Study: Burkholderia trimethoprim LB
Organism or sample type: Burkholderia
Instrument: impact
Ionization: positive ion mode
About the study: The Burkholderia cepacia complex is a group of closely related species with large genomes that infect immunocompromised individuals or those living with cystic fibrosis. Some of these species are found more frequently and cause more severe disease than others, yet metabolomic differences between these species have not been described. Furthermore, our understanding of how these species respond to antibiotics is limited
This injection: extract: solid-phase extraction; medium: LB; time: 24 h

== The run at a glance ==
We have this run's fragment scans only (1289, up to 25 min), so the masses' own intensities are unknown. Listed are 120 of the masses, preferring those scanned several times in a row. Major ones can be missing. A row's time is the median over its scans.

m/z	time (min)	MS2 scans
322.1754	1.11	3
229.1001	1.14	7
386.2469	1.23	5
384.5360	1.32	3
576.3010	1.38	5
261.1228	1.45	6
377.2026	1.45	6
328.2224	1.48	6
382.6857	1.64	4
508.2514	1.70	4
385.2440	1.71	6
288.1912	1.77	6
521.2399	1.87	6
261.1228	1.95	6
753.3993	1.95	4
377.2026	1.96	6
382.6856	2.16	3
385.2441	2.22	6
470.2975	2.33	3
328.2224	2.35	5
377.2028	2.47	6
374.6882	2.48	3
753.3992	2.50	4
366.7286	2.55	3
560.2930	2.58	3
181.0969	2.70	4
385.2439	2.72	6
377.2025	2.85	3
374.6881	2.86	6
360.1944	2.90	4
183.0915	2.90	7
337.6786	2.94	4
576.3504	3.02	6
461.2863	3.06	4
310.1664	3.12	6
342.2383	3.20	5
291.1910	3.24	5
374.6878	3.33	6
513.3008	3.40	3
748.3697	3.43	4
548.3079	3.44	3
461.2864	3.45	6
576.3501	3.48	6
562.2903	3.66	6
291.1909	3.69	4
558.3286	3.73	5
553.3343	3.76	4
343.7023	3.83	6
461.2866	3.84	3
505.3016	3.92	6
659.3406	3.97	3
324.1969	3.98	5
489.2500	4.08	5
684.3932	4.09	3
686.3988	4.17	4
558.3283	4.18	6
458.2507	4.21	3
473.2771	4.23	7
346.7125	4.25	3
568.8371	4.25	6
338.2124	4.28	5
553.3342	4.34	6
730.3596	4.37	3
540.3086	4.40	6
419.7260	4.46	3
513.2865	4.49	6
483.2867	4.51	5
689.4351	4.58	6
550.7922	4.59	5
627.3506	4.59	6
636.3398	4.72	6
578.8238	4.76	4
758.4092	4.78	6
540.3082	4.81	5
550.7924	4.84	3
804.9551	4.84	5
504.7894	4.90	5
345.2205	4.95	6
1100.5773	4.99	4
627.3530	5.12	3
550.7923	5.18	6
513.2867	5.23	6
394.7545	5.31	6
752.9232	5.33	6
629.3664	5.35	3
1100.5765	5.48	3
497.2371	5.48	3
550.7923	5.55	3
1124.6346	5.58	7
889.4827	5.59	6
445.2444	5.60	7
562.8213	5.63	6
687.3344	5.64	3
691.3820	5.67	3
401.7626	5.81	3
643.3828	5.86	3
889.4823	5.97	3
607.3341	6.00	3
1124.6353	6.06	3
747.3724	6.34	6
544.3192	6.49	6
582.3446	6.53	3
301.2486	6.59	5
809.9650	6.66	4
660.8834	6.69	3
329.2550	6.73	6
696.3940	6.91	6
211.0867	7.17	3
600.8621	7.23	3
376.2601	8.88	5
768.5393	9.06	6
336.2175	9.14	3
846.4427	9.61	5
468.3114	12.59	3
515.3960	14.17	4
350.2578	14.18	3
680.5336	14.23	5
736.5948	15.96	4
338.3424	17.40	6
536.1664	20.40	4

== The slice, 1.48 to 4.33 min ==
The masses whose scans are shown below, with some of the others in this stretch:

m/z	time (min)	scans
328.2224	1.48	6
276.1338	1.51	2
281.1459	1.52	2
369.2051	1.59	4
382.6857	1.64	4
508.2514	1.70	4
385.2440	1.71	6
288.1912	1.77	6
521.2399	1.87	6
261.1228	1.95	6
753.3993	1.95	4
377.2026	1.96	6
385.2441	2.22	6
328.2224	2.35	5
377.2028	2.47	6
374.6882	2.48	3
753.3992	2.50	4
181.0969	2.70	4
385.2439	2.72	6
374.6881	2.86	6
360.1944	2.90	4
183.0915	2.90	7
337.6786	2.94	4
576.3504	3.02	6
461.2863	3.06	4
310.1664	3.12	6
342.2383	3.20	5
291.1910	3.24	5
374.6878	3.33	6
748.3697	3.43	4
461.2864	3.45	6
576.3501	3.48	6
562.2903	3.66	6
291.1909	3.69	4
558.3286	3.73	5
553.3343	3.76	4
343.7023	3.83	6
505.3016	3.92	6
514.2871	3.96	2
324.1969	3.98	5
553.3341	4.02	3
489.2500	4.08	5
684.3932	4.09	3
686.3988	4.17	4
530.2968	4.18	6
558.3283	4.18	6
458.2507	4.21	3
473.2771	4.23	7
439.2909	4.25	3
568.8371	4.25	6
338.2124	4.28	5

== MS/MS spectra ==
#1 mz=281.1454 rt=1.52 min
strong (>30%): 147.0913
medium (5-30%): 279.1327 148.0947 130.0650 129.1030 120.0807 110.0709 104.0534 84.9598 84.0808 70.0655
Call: By mass alone: 84.0808 C5H10N+, 70.0655 C4H8N+. Formula: undetermined. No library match.

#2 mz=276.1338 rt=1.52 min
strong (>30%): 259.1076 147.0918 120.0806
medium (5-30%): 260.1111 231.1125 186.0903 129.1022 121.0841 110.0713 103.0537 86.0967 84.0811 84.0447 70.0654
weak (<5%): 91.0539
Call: Likely Cyclo(S-Phe-S-Gln), NC(=O)CCC1NC(=O)C(Cc2ccccc2)NC1=O or a close isomer (C14H17N3O3, [M+H]+).
Peaks: m/z 70.0654 C4H8N+ | m/z 84.0447 C4H6NO+ | m/z 84.0811 C5H10N+ | m/z 86.0967 C5H12N+ | m/z 91.0539 C7H7+ | m/z 103.0537 C8H7+ | m/z 110.0713 C5H8N3+ | m/z 129.1022 C6H13N2O+ | m/z 147.0918 C9H11N2+ | m/z 186.0903 C12H12NO+ | m/z 231.1125 C13H15N2O2+ | m/z 259.1076 C14H15N2O3+

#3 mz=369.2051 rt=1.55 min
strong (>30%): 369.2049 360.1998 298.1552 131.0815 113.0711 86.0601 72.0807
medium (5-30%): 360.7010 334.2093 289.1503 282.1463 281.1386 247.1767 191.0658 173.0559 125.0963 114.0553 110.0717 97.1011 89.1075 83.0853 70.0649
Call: By mass alone: 114.0553 C5H8NO2+, 113.0711 C5H9N2O+, 97.1011 C7H13+, 89.1075 C4H13N2+, 86.0601 C4H8NO+, 83.0853 C6H11+, 72.0807 C4H10N+, 70.0649 C4H8N+. Possible markers: 70.0649 (proline immonium). Formula: undetermined. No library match.

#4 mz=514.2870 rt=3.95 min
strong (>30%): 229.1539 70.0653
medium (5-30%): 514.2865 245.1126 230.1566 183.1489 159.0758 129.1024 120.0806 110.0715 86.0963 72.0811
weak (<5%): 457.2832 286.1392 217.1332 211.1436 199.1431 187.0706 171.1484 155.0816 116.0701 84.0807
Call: C23H40N5O8+; most likely C23H39N5O8 as [M+H]+. No structure assigned.
Peaks: m/z 70.0653 C4H8N+ | m/z 72.0811 C4H10N+ | m/z 84.0807 C5H10N+ | m/z 86.0963 C5H12N+ | m/z 110.0715 C5H8N3+ | m/z 129.1024 C6H13N2O+ | m/z 159.0758 C6H11N2O3+ | m/z 171.1484 C9H19N2O+ | m/z 187.0706 C7H11N2O4+ | m/z 245.1126 C10H17N2O5+ | m/z 514.2865 precursor

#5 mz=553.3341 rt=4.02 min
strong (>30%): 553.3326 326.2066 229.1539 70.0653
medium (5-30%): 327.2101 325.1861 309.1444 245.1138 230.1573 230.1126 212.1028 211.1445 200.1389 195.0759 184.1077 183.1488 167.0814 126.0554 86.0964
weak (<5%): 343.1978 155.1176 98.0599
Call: C26H45N6O7+; most likely C26H44N6O7 as [M+H]+. No structure assigned. Class: Polypeptides.
Peaks: m/z 70.0653 C4H8N+ | m/z 86.0964 C5H12N+ | m/z 126.0554 C6H8NO2+ | m/z 167.0814 C8H11N2O2+ | m/z 184.1077 C8H14N3O2+ | m/z 195.0759 C9H11N2O3+ | m/z 200.1389 C9H18N3O2+ | m/z 211.1445 C11H19N2O2+ | m/z 212.1028 C9H14N3O3+ | m/z 230.1126 C9H16N3O4+ | m/z 309.1444 C15H21N2O5+ | m/z 343.1978 C15H27N4O5+ | m/z 553.3326 precursor

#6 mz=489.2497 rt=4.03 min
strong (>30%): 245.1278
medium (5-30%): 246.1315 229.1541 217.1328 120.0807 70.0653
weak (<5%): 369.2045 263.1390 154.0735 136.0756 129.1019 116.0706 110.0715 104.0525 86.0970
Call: The ion is C28H33N4O4+.
Peaks: m/z 70.0653 C4H8N+ | m/z 217.1328 C13H17N2O+ | m/z 245.1278 C14H17N2O2+

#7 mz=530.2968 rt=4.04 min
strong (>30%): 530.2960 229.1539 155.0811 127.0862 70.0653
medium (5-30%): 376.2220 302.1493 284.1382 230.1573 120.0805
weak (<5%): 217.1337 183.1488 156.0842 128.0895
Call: C27H40N5O6+; most likely C27H39N5O6 as [M+H]+. No structure assigned. Class: Polypeptides.
Peaks: m/z 70.0653 C4H8N+ | m/z 127.0862 C6H11N2O+ | m/z 155.0811 C7H11N2O2+ | m/z 284.1382 C16H18N3O2+ | m/z 302.1493 C16H20N3O3+ | m/z 530.2960 precursor
Ranked candidates for C27H39N5O6 [M+H]+: CCC(C)C(NC(=O)C1CCCN1C(=O)C(Cc1ccccc1)NC(=O)C1CCCN1C(=O)CN)C(=O)O (49%) | CC(C)CC(NC(=O)C1CCCN1C(=O)C(Cc1ccccc1)NC(=O)C1CCCN1C(=O)CN)C(=O)O (21%) | not listed (30%)

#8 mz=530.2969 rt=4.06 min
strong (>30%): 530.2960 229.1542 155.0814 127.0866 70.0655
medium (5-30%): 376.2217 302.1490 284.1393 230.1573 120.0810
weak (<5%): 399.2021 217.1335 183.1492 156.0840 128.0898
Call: C27H40N5O6+; most likely C27H39N5O6 as [M+H]+. No structure assigned.
Peaks: m/z 70.0655 C4H8N+ | m/z 127.0866 C6H11N2O+ | m/z 155.0814 C7H11N2O2+ | m/z 284.1393 C16H18N3O2+ | m/z 302.1490 C16H20N3O3+ | m/z 530.2960 precursor
Ranked candidates for C27H39N5O6 [M+H]+: CCC(C)C(NC(=O)C1CCCN1C(=O)C(Cc1ccccc1)NC(=O)C1CCCN1C(=O)CN)C(=O)O (49%) | CC(C)CC(NC(=O)C1CCCN1C(=O)C(Cc1ccccc1)NC(=O)C1CCCN1C(=O)CN)C(=O)O (21%) | not listed (30%)

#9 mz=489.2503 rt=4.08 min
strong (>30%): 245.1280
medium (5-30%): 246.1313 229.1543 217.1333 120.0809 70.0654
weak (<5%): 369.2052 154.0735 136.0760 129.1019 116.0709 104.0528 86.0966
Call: The ion is C28H33N4O4+.
Peaks: m/z 70.0654 C4H8N+ | m/z 217.1333 C13H17N2O+ | m/z 245.1280 C14H17N2O2+

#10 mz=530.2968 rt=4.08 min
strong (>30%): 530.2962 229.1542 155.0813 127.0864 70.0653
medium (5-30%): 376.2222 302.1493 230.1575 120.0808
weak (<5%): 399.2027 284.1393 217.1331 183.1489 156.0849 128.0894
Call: C27H40N5O6+; most likely C27H39N5O6 as [M+H]+. No structure assigned.
Peaks: m/z 70.0653 C4H8N+ | m/z 127.0864 C6H11N2O+ | m/z 155.0813 C7H11N2O2+ | m/z 284.1393 C16H18N3O2+ | m/z 302.1493 C16H20N3O3+ | m/z 530.2962 precursor
Ranked candidates for C27H39N5O6 [M+H]+: CCC(C)C(NC(=O)C1CCCN1C(=O)C(Cc1ccccc1)NC(=O)C1CCCN1C(=O)CN)C(=O)O (49%) | CC(C)CC(NC(=O)C1CCCN1C(=O)C(Cc1ccccc1)NC(=O)C1CCCN1C(=O)CN)C(=O)O (21%) | not listed (30%)

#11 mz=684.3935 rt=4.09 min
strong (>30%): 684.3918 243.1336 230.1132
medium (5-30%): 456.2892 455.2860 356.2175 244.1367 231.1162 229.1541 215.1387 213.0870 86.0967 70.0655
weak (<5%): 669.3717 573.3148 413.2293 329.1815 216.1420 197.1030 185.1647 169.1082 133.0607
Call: C31H54N7O10+; most likely C31H53N7O10 as [M+H]+. No structure assigned.
Peaks: m/z 70.0655 C4H8N+ | m/z 86.0967 C5H12N+ | m/z 133.0607 C4H9N2O3+ | m/z 215.1387 C10H19N2O3+ | m/z 684.3918 precursor

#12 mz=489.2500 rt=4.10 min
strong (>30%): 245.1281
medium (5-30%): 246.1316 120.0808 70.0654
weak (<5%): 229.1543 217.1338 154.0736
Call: The ion is C28H33N4O4+.
Peaks: m/z 70.0654 C4H8N+ | m/z 217.1338 C13H17N2O+ | m/z 245.1281 C14H17N2O2+

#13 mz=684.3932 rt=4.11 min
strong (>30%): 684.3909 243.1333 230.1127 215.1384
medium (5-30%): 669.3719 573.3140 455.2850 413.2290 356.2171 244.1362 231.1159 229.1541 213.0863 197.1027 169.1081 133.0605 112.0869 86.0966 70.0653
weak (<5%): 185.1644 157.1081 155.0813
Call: C31H54N7O10+; most likely C31H53N7O10 as [M+H]+. No structure assigned.
Peaks: m/z 70.0653 C4H8N+ | m/z 86.0966 C5H12N+ | m/z 112.0869 C5H10N3+ | m/z 133.0605 C4H9N2O3+ | m/z 155.0813 C7H11N2O2+ | m/z 157.1081 C6H13N4O+ | m/z 169.1081 C7H13N4O+ | m/z 185.1644 C10H21N2O+ | m/z 213.0863 C9H13N2O4+ | m/z 215.1384 C10H19N2O3+ | m/z 230.1127 C9H16N3O4+ | m/z 573.3140 C26H45N4O10+ | m/z 684.3909 precursor

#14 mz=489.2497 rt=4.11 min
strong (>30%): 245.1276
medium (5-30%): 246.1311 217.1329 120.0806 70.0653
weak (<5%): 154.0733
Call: The ion is C28H33N4O4+.
Peaks: m/z 70.0653 C4H8N+ | m/z 217.1329 C13H17N2O+ | m/z 245.1276 C14H17N2O2+

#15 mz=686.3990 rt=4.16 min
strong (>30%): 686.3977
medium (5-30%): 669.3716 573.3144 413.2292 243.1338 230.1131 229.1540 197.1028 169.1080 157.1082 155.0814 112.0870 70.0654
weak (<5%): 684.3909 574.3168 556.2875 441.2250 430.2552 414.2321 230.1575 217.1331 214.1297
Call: C33H52N9O7+; most likely C33H51N9O7 as [M+H]+. No structure assigned. Class: Polypeptides.
Peaks: m/z 70.0654 C4H8N+ | m/z 112.0870 C5H10N3+ | m/z 155.0814 C7H11N2O2+ | m/z 157.1082 C6H13N4O+ | m/z 169.1080 C7H13N4O+ | m/z 214.1297 C8H16N5O2+ | m/z 217.1331 C13H17N2O+ | m/z 669.3716 C33H49N8O7+
Ranked candidates for C33H51N9O7 [M+H]+: CCC(C)C(NC(=O)C1CCCN1C(=O)C(Cc1ccccc1)NC(=O)C1CCCN1C(=O)CNC(=O)C(N)CCCNC(=N)N)C(=O)O (59%) | not listed (41%)

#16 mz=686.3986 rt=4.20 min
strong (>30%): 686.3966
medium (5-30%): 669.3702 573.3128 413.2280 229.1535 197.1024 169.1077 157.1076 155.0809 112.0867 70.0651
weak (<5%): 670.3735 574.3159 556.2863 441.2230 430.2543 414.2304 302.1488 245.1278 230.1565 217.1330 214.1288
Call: C33H52N9O7+; most likely C33H51N9O7 as [M+H]+. No structure assigned. Class: Polypeptides.
Peaks: m/z 70.0651 C4H8N+ | m/z 112.0867 C5H10N3+ | m/z 155.0809 C7H11N2O2+ | m/z 157.1076 C6H13N4O+ | m/z 169.1077 C7H13N4O+ | m/z 214.1288 C8H16N5O2+ | m/z 217.1330 C13H17N2O+ | m/z 556.2863 C27H38N7O6+ | m/z 573.3128 C27H41N8O6+ | m/z 669.3702 C33H49N8O7+
Ranked candidates for C33H51N9O7 [M+H]+: CCC(C)C(NC(=O)C1CCCN1C(=O)C(Cc1ccccc1)NC(=O)C1CCCN1C(=O)CNC(=O)C(N)CCCNC(=N)N)C(=O)O (60%) | not listed (40%)

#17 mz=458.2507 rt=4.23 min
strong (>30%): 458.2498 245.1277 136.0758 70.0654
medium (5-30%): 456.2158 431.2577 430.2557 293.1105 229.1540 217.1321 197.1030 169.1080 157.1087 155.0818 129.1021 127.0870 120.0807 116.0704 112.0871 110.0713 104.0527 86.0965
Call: C22H32N7O4+; most likely C22H31N7O4 as [M+H]+. No structure assigned. Class: Carboxylic acids and derivatives.
Peaks: m/z 70.0654 C4H8N+ | m/z 86.0965 C5H12N+ | m/z 110.0713 C5H8N3+ | m/z 112.0871 C5H10N3+ | m/z 116.0704 C5H10NO2+ | m/z 127.0870 C6H11N2O+ | m/z 129.1021 C6H13N2O+ | m/z 136.0758 C8H10NO+ | m/z 155.0818 C7H11N2O2+ | m/z 157.1087 C6H13N4O+ | m/z 169.1080 C7H13N4O+ | m/z 197.1030 C8H13N4O2+ | m/z 245.1277 C14H17N2O2+ | m/z 430.2557 C21H32N7O3+ | m/z 458.2498 precursor
Ranked candidates for C22H31N7O4 [M+H]+: N=C(N)NCCCC1NC(=O)C(Cc2ccccc2)NC(=O)C2CCCN2C(=O)CNC1=O (in silico) (7%) | N=C(N)NCCCC1NC(=O)CNC(=O)C(Cc2ccccc2)NC(=O)C2CCCN2C1=O (in silico) (3%) | not listed (90%)

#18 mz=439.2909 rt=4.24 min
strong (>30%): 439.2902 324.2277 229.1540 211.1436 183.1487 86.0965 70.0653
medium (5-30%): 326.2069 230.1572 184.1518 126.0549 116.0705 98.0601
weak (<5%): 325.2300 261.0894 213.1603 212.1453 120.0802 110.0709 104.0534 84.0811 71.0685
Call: C22H39N4O5+; most likely C22H38N4O5 as [M+H]+. No structure assigned. Class: Polypeptides.
Peaks: m/z 70.0653 C4H8N+ | m/z 84.0811 C5H10N+ | m/z 86.0965 C5H12N+ | m/z 98.0601 C5H8NO+ | m/z 110.0709 C5H8N3+ | m/z 116.0705 C5H10NO2+ | m/z 126.0549 C6H8NO2+ | m/z 211.1436 C11H19N2O2+ | m/z 213.1603 C11H21N2O2+ | m/z 324.2277 C17H30N3O3+ | m/z 326.2069 C16H28N3O4+ | m/z 439.2902 precursor
Ranked candidates for C22H38N4O5 [M+H]+: CC(C)CC(N)C(=O)N1CCCC1C(=O)N1CCCC1C(=O)NC(CC(C)C)C(=O)O (4%) | CCC(C)C(NC(=O)C1CCCN1C(=O)C1CCCN1C(=O)C(N)CC(C)C)C(=O)O (in silico) (4%) | CCC(C)C(N)C(=O)N1CCCC1C(=O)N1CCCC1C(=O)NC(C(=O)O)C(C)CC (in silico) (3%) | CCC(C)C(N)C(=O)N1CCCC1C(=O)N1CCCC1C(=O)NC(CC(C)C)C(=O)O (in silico) (3%) | not listed (86%)

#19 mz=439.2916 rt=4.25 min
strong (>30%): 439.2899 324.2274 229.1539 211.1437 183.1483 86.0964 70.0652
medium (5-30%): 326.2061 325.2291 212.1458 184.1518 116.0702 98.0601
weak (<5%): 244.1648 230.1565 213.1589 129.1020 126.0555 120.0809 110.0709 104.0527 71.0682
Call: C22H39N4O5+; most likely C22H38N4O5 as [M+H]+. No structure assigned.
Peaks: m/z 70.0652 C4H8N+ | m/z 86.0964 C5H12N+ | m/z 98.0601 C5H8NO+ | m/z 110.0709 C5H8N3+ | m/z 116.0702 C5H10NO2+ | m/z 126.0555 C6H8NO2+ | m/z 129.1020 C6H13N2O+ | m/z 211.1437 C11H19N2O2+ | m/z 213.1589 C11H21N2O2+ | m/z 244.1648 C11H22N3O3+ | m/z 324.2274 C17H30N3O3+ | m/z 326.2061 C16H28N3O4+ | m/z 439.2899 precursor
Ranked candidates for C22H38N4O5 [M+H]+: CC(C)CC(N)C(=O)N1CCCC1C(=O)N1CCCC1C(=O)NC(CC(C)C)C(=O)O (4%) | CCC(C)C(NC(=O)C1CCCN1C(=O)C1CCCN1C(=O)C(N)CC(C)C)C(=O)O (in silico) (4%) | CCC(C)C(N)C(=O)N1CCCC1C(=O)N1CCCC1C(=O)NC(C(=O)O)C(C)CC (in silico) (3%) | CCC(C)C(N)C(=O)N1CCCC1C(=O)N1CCCC1C(=O)NC(CC(C)C)C(=O)O (in silico) (3%) | not listed (86%)

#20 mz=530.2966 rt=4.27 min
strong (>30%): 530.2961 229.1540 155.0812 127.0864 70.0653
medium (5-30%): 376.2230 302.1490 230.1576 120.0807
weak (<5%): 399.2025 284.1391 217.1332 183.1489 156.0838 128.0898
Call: C27H40N5O6+; most likely C27H39N5O6 as [M+H]+. No structure assigned.
Peaks: m/z 70.0653 C4H8N+ | m/z 127.0864 C6H11N2O+ | m/z 155.0812 C7H11N2O2+ | m/z 284.1391 C16H18N3O2+ | m/z 302.1490 C16H20N3O3+ | m/z 376.2230 C20H30N3O4+ | m/z 530.2961 precursor
Ranked candidates for C27H39N5O6 [M+H]+: CCC(C)C(NC(=O)C1CCCN1C(=O)C(Cc1ccccc1)NC(=O)C1CCCN1C(=O)CN)C(=O)O (49%) | CC(C)CC(NC(=O)C1CCCN1C(=O)C(Cc1ccccc1)NC(=O)C1CCCN1C(=O)CN)C(=O)O (21%) | not listed (30%)

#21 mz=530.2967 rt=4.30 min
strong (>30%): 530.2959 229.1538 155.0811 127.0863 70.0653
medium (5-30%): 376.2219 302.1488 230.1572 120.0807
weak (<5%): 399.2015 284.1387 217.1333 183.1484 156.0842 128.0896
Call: C27H40N5O6+; most likely C27H39N5O6 as [M+H]+. No structure assigned. Class: Polypeptides.
Peaks: m/z 70.0653 C4H8N+ | m/z 127.0863 C6H11N2O+ | m/z 155.0811 C7H11N2O2+ | m/z 284.1387 C16H18N3O2+ | m/z 530.2959 precursor
Ranked candidates for C27H39N5O6 [M+H]+: CCC(C)C(NC(=O)C1CCCN1C(=O)C(Cc1ccccc1)NC(=O)C1CCCN1C(=O)CN)C(=O)O (49%) | CC(C)CC(NC(=O)C1CCCN1C(=O)C(Cc1ccccc1)NC(=O)C1CCCN1C(=O)CN)C(=O)O (21%) | not listed (30%)

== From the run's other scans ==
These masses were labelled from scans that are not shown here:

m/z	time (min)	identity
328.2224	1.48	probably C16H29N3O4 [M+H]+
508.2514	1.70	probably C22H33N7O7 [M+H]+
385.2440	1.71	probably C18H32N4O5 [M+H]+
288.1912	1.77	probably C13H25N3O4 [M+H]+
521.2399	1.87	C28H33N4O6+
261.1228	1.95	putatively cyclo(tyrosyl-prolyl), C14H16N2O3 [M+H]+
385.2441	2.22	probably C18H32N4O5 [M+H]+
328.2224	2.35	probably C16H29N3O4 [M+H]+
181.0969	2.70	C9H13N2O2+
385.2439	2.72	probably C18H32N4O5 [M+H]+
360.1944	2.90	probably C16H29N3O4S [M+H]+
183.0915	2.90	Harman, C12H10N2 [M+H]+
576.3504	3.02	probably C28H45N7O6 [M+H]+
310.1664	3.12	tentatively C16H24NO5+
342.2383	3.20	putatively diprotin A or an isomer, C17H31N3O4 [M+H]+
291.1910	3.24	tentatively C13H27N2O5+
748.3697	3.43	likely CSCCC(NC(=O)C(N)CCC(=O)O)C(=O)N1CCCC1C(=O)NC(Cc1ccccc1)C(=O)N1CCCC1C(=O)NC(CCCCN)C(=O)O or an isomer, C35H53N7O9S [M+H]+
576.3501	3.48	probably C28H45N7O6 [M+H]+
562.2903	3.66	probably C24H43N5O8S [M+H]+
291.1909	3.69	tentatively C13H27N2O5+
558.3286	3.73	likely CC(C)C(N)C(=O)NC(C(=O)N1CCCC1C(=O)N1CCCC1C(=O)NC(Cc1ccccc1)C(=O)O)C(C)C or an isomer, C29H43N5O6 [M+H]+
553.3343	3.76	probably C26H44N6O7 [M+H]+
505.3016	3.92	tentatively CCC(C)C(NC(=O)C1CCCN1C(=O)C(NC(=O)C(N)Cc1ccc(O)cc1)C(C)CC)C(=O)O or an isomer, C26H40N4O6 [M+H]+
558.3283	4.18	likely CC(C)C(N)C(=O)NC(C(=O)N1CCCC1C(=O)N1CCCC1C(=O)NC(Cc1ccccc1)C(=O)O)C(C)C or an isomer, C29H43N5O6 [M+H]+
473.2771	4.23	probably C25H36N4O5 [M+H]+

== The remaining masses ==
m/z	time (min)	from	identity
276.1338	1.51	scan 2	likely Cyclo(S-Phe-S-Gln) or an isomer, C14H17N3O3 [M+H]+
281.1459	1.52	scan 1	no label
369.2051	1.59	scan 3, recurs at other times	no label (perhaps background, or a peak's tail)
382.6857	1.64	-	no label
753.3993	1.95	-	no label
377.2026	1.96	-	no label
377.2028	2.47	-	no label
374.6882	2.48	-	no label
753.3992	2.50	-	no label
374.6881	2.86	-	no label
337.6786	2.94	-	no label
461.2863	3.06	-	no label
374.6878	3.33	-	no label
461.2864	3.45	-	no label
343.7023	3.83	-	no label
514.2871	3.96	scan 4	probably C23H39N5O8 [M+H]+
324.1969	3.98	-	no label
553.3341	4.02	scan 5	probably C26H44N6O7 [M+H]+
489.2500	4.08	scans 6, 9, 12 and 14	C28H33N4O4+
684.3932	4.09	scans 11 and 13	probably C31H53N7O10 [M+H]+
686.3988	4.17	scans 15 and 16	probably C33H51N9O7 [M+H]+
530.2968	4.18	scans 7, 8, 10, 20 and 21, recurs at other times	probably C27H39N5O6 [M+H]+ (perhaps background, or a peak's tail)
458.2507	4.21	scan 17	probably C22H31N7O4 [M+H]+
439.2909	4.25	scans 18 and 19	probably C22H38N4O5 [M+H]+
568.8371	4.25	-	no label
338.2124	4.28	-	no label